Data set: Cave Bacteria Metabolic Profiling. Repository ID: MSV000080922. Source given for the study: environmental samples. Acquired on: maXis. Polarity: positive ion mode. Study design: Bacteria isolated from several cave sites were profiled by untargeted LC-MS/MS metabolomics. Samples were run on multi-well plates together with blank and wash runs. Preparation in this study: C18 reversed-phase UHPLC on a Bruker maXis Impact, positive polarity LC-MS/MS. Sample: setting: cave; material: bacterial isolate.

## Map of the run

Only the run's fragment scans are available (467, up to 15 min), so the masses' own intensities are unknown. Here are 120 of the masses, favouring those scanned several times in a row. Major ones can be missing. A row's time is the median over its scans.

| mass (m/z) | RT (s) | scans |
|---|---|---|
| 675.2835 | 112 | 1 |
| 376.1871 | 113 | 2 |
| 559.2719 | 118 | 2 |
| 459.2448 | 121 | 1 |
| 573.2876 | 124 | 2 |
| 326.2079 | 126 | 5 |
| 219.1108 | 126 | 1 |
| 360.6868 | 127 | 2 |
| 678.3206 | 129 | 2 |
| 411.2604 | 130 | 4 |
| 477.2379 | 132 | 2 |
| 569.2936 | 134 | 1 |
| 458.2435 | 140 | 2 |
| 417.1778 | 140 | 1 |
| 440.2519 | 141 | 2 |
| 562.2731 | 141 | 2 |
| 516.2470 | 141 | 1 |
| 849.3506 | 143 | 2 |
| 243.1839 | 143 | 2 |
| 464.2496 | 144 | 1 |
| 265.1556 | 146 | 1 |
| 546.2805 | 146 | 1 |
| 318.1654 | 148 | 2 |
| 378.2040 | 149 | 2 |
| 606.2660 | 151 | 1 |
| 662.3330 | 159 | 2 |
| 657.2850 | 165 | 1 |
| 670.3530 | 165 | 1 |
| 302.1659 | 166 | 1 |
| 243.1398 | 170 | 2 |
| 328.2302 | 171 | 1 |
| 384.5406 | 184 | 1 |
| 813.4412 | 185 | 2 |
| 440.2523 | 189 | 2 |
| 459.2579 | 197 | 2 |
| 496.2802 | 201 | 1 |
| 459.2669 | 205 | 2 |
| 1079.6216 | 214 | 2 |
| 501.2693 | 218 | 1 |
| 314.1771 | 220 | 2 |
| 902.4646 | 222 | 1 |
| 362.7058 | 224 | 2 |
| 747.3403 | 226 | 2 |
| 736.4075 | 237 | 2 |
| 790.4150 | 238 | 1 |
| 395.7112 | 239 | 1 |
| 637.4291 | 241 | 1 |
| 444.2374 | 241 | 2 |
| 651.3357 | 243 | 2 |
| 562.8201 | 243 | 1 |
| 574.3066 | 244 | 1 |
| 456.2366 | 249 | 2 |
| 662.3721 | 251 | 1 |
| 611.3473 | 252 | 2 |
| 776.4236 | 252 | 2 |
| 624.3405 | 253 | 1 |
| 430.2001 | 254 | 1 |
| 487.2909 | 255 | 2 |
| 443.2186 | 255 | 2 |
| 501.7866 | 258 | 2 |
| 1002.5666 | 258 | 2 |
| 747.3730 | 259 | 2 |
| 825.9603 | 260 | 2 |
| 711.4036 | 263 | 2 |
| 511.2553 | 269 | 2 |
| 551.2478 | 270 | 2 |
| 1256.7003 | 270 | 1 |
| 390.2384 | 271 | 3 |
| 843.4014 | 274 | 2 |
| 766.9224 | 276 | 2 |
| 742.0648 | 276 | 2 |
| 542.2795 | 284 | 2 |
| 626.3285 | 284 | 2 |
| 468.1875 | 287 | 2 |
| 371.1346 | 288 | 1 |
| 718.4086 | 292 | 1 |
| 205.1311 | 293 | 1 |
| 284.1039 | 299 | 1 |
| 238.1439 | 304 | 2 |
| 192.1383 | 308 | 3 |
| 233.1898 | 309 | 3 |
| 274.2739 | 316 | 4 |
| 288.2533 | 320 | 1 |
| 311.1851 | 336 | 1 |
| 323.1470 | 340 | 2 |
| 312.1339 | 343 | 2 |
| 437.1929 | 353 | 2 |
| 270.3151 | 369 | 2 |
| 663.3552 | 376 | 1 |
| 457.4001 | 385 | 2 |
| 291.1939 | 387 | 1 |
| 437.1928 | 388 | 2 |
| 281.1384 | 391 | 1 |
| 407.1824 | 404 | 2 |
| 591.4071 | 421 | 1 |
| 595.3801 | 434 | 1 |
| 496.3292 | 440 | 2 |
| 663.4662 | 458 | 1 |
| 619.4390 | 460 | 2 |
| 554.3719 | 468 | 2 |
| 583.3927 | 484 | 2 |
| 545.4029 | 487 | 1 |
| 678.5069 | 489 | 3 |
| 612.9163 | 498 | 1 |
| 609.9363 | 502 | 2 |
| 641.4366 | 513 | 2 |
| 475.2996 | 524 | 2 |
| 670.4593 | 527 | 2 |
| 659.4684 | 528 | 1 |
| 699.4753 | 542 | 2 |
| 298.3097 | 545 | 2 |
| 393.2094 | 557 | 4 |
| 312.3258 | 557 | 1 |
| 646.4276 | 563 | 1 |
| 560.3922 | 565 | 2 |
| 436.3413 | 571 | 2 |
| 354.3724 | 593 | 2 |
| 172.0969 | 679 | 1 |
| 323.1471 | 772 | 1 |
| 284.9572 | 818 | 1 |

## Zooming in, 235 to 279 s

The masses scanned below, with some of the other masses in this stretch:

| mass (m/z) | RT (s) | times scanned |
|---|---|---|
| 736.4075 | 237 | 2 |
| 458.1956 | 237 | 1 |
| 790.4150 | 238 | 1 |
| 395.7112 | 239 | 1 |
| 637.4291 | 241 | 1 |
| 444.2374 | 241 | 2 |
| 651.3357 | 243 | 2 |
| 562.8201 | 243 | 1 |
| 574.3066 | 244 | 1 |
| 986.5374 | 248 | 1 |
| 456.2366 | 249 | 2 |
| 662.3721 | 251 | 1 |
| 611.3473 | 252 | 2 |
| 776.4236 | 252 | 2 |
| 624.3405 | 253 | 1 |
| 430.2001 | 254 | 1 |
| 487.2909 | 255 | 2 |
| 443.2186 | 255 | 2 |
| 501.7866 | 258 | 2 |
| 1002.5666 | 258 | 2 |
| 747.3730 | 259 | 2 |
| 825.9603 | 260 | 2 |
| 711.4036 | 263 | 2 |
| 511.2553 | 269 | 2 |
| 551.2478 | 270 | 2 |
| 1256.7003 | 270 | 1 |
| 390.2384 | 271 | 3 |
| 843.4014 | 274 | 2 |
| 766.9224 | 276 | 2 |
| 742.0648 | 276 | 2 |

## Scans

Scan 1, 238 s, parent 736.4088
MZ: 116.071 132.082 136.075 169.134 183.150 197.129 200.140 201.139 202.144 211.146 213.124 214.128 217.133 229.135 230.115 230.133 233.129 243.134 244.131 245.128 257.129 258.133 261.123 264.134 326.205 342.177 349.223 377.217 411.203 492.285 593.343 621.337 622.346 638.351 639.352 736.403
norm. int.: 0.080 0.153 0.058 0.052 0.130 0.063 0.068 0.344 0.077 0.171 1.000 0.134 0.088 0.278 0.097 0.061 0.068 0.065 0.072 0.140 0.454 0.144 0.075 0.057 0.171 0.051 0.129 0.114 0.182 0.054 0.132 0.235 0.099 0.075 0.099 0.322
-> Likely formula C38H53N7O8 ([M+H]+, ion C38H54N7O8+). A better scan would help confirm this.
Assigned peaks: 116.071: C5H10NO2+; 132.082: C9H10N+; 136.075: C8H10NO+; 169.134: C9H17N2O+; 183.150: C10H19N2O+; 197.129: C10H17N2O2+; 200.140: C9H18N3O2+; 201.139: C13H17N2+; 213.124: C10H17N2O3+; 217.133: C13H17N2O+; 229.135: C14H17N2O+; 233.129: C13H17N2O2+; 245.128: C14H17N2O2+; 257.129: C15H17N2O2+; 264.134: C13H18N3O3+; 639.352: C33H47N6O7+; 736.403: precursor

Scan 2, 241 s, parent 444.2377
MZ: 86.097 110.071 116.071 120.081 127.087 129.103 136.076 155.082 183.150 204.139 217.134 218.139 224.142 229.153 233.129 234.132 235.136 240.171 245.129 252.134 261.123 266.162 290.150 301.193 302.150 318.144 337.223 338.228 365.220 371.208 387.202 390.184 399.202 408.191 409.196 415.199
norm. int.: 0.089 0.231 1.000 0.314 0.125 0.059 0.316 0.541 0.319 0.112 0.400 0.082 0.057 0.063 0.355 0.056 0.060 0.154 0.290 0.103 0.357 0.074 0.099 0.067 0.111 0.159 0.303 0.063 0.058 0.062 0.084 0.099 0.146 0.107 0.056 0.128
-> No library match. No formula scored well. Small ions: 116.071 C5H10NO2+, 86.097 C5H12N+.

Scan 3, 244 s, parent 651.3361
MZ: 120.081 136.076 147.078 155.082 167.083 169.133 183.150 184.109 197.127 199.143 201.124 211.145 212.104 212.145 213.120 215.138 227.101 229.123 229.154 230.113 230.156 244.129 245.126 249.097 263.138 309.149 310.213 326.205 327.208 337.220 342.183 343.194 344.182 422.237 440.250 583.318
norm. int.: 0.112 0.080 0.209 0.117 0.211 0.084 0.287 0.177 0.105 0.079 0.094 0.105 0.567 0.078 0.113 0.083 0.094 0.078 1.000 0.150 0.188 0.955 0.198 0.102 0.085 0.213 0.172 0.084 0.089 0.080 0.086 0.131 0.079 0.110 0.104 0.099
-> Likely formula C30H46N6O10 ([M+H]+, ion C30H47N6O10+). A better scan would help confirm this.
Assigned peaks: 120.081: C8H10N+; 136.076: C8H10NO+; 147.078: C5H11N2O3+; 155.082: C7H11N2O2+; 167.083: C8H11N2O2+; 169.133: C9H17N2O+; 183.150: C10H19N2O+; 184.109: C8H14N3O2+; 199.143: C10H19N2O2+; 201.124: C9H17N2O3+; 211.145: C11H19N2O2+; 212.104: C9H14N3O3+; 212.145: C15H18N+; 213.120: C5H17N4O5+; 229.123: C15H17O2+; 229.154: C11H21N2O3+; 230.113: C9H16N3O4+; 244.129: C10H18N3O4+; 245.126: C9H17N4O4+

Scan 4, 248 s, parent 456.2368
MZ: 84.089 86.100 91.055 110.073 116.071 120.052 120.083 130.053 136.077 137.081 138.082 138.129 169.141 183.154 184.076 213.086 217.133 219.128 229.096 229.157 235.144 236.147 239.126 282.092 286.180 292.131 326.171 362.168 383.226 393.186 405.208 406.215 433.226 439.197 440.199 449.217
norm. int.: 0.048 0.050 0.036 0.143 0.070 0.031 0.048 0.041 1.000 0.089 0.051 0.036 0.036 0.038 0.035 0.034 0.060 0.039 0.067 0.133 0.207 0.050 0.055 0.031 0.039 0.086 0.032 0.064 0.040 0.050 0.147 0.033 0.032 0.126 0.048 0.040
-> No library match. Tentative formulas, best first: C19H39NO9P+ 0.28. Small ions: 116.071 C5H10NO2+.

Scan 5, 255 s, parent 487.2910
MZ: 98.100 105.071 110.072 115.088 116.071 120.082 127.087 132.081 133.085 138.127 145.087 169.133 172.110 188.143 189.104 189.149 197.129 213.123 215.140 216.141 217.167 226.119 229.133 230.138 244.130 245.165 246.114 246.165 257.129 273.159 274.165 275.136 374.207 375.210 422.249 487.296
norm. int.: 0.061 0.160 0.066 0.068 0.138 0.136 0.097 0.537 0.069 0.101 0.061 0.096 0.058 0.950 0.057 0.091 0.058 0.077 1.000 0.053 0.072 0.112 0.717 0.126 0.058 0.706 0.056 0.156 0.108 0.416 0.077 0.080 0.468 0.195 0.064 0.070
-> Likely formula C26H38N4O5 ([M+H]+, ion C26H39N4O5+).
Assigned peaks: 105.071: C8H9+; 110.072: C5H8N3+; 115.088: C5H11N2O+; 116.071: C5H10NO2+; 120.082: C8H10N+; 127.087: C6H11N2O+; 132.081: C9H10N+; 138.127: C9H16N+; 145.087: C7H13O3+; 169.133: C9H17N2O+; 188.143: C13H18N+; 189.104: C11H13N2O+; 197.129: C10H17N2O2+; 213.123: C10H17N2O3+; 215.140: C10H19N2O3+; 217.167: C9H21N4O2+; 226.119: C10H16N3O3+; 229.133: C14H17N2O+; 244.130: C10H18N3O4+; 245.165: C15H21N2O+; 246.114: C14H16NO3+; 257.129: C15H17N2O2+; 273.159: C16H21N2O2+; 374.207: C20H28N3O4+; 422.249: C25H32N3O3+; 487.296: precursor

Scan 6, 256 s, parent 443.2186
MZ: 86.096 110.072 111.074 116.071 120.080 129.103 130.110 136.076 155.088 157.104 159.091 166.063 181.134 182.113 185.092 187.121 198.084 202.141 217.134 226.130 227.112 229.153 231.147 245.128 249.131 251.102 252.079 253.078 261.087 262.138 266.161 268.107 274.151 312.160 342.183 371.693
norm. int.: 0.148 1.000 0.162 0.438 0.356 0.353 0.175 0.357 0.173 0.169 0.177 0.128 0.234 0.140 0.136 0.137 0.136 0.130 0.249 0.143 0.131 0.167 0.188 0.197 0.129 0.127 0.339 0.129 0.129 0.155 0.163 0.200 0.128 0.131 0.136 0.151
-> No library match. No formula scored well. Small ions: 116.071 C5H10NO2+, 86.096 C5H12N+.

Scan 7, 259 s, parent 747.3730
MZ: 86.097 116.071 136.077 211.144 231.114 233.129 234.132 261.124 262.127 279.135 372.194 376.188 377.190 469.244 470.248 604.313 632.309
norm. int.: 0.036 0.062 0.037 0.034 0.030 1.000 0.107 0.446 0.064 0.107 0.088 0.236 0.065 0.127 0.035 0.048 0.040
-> Likely formula C39H50N6O9 ([M+H]+, ion C39H51N6O9+).
Assigned peaks: 116.071: C5H10NO2+; 233.129: C13H17N2O2+; 261.124: C14H17N2O3+; 632.309: C34H42N5O7+

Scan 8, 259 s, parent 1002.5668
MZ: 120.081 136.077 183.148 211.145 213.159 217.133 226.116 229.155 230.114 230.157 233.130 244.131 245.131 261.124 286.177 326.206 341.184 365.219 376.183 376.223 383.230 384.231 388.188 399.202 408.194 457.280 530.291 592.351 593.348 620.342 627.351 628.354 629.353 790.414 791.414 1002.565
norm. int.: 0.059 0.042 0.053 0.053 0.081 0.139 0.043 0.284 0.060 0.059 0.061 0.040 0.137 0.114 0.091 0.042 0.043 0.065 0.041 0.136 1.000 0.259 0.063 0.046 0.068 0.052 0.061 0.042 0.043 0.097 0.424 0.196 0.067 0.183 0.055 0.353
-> Likely formula C52H75N9O11 ([M+H]+, ion C52H76N9O11+).
Assigned peaks: 120.081: C8H10N+; 136.077: C8H10NO+; 183.148: C10H19N2O+; 211.145: C11H19N2O2+; 217.133: C13H17N2O+; 229.155: C11H21N2O3+; 1002.565: precursor

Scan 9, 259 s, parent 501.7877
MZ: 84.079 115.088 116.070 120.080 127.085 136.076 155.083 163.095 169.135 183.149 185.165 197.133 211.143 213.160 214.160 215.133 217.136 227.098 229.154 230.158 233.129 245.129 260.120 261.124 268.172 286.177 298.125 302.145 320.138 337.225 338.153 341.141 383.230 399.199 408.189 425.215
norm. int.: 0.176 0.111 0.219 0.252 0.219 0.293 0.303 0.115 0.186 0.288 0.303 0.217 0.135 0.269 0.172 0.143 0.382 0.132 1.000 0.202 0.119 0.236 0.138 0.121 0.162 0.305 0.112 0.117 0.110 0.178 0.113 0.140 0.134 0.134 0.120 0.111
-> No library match. No formula scored well. Small ions: 116.070 C5H10NO2+, 115.088 C5H11N2O+, 84.079 C5H10N+.

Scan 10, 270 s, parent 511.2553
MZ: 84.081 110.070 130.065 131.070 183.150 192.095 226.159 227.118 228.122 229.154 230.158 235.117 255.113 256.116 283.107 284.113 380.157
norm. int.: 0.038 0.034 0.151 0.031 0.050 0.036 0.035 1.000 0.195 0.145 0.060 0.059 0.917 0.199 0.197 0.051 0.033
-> Likely formula C27H34N4O6 ([M+H]+, ion C27H35N4O6+).
Assigned peaks: 130.065: C9H8N+; 183.150: C10H19N2O+; 227.118: C14H15N2O+; 229.154: C11H21N2O3+; 255.113: C15H15N2O2+

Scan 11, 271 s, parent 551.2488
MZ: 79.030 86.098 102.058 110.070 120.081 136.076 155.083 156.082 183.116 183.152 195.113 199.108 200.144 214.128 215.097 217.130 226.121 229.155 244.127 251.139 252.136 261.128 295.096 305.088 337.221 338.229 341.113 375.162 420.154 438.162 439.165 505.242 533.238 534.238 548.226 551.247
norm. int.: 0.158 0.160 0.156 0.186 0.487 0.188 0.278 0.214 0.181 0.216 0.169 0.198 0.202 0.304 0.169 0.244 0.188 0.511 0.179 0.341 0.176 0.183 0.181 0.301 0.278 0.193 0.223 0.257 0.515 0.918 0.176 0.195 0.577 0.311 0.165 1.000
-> Likely formula C27H36N4O7 ([M+Na]+, ion C27H36N4NaO7+). A better scan would help confirm this.
Assigned peaks: 79.030: C4H3N2+; 120.081: C8H10N+; 136.076: C8H10NO+; 156.082: C11H10N+; 200.144: C14H18N+; 215.097: C4H15N4O6+; 505.242: C26H34N4NaO5+; 533.238: C27H34N4NaO6+; 551.247: precursor

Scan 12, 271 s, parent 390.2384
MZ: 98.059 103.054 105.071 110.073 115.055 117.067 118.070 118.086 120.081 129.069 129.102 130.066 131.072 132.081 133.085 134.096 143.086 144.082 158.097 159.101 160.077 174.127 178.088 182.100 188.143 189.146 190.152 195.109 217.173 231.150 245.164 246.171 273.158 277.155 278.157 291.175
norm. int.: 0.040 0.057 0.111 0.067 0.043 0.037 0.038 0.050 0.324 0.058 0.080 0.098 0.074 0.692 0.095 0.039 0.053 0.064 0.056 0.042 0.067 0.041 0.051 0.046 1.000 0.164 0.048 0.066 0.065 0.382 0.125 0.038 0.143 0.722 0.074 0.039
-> Ion formula probably C21H32N3O4+.
Assigned peaks: 98.059: C5H8NO+; 103.054: C8H7+; 105.071: C8H9+; 115.055: C9H7+; 118.086: C5H12NO2+; 120.081: C8H10N+; 129.069: C10H9+; 129.102: C6H13N2O+; 130.066: C9H8N+; 132.081: C9H10N+; 143.086: C11H11+; 144.082: C10H10N+; 158.097: C11H12N+; 159.101: C8H15O3+; 160.077: C10H10NO+; 174.127: C12H16N+; 178.088: C10H12NO2+; 188.143: C13H18N+; 231.150: C14H19N2O+; 245.164: C15H21N2O+; 273.158: C16H21N2O2+; 277.155: C15H21N2O3+

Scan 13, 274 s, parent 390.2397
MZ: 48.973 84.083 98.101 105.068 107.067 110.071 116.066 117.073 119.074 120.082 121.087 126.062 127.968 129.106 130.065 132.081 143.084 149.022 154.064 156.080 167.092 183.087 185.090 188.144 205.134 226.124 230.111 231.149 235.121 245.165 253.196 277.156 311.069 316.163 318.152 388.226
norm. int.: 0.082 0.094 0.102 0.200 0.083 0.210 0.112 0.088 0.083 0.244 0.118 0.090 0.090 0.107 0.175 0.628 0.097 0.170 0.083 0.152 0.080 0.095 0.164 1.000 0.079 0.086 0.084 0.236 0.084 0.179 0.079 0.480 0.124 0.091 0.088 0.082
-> Ion formula probably C21H32N3O4+. A better scan would help confirm this.
Assigned peaks: 84.083: C5H10N+; 110.071: C5H8N3+; 120.082: C8H10N+; 130.065: C9H8N+; 132.081: C9H10N+; 154.064: C11H8N+; 156.080: C11H10N+; 188.144: C13H18N+; 205.134: C12H17N2O+; 226.124: C15H16NO+; 230.111: C9H16N3O4+; 231.149: C14H19N2O+; 245.165: C15H21N2O+; 253.196: C19H25+; 316.163: C17H22N3O3+

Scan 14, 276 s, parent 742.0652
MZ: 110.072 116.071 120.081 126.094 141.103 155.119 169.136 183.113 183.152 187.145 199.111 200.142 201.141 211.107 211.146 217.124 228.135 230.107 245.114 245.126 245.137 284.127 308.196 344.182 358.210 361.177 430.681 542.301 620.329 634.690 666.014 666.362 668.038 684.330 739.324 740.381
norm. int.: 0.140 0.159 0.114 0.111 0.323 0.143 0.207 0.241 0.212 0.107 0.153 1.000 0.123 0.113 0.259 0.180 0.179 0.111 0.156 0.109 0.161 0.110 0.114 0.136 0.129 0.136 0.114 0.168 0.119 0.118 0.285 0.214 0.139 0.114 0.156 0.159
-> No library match. No formula scored well. Small ions: 169.136 C9H17N2O+, 116.071 C5H10NO2+.

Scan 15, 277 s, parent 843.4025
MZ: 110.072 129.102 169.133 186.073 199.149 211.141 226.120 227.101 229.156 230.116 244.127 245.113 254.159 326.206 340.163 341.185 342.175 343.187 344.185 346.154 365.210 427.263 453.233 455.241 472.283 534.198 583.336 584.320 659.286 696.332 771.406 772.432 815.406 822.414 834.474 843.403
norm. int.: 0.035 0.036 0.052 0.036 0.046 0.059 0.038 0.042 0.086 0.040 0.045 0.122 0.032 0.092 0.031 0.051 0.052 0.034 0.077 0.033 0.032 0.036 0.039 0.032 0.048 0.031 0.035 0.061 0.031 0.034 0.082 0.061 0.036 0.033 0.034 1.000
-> Likely formula C41H56N8O10 ([M+Na]+, ion C41H56N8NaO10+). Another ion of the same compound would help confirm this.
Assigned peaks: 110.072: C5H8N3+; 129.102: C6H13N2O+; 199.149: C15H19+; 815.406: C40H56N8NaO9+; 843.403: precursor

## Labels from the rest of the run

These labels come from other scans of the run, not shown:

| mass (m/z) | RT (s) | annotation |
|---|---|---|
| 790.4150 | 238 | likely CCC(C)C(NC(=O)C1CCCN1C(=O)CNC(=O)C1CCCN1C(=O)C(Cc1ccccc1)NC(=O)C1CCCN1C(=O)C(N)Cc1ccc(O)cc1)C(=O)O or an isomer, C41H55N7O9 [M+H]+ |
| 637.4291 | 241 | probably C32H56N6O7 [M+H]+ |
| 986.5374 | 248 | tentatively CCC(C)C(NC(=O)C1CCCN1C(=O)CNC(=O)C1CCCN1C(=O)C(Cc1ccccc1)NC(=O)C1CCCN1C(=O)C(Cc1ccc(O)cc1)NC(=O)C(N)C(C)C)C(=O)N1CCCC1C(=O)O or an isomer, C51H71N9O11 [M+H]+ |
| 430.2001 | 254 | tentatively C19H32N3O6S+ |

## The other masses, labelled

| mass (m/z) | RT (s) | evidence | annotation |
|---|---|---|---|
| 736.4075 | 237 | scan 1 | probably C38H53N7O8 [M+H]+ |
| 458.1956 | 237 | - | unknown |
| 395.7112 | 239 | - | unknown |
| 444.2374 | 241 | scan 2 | unknown |
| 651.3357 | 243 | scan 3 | probably C30H46N6O10 [M+H]+ |
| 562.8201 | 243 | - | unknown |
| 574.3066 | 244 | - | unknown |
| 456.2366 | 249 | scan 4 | unknown |
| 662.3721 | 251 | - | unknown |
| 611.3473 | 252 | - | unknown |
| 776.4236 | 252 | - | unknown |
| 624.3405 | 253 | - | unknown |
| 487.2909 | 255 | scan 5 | probably C26H38N4O5 [M+H]+ |
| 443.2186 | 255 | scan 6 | unknown |
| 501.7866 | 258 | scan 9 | unknown |
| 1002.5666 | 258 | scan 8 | probably C52H75N9O11 [M+H]+ |
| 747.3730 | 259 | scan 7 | probably C39H50N6O9 [M+H]+ |
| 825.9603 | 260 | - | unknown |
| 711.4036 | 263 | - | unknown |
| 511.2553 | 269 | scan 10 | probably C27H34N4O6 [M+H]+ |
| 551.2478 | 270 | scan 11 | probably C27H36N4O7 [M+Na]+ |
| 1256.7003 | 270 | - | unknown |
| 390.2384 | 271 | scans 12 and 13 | tentatively C21H32N3O4+ |
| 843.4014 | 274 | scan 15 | probably C41H56N8O10 [M+Na]+ |
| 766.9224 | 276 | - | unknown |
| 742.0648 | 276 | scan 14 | unknown |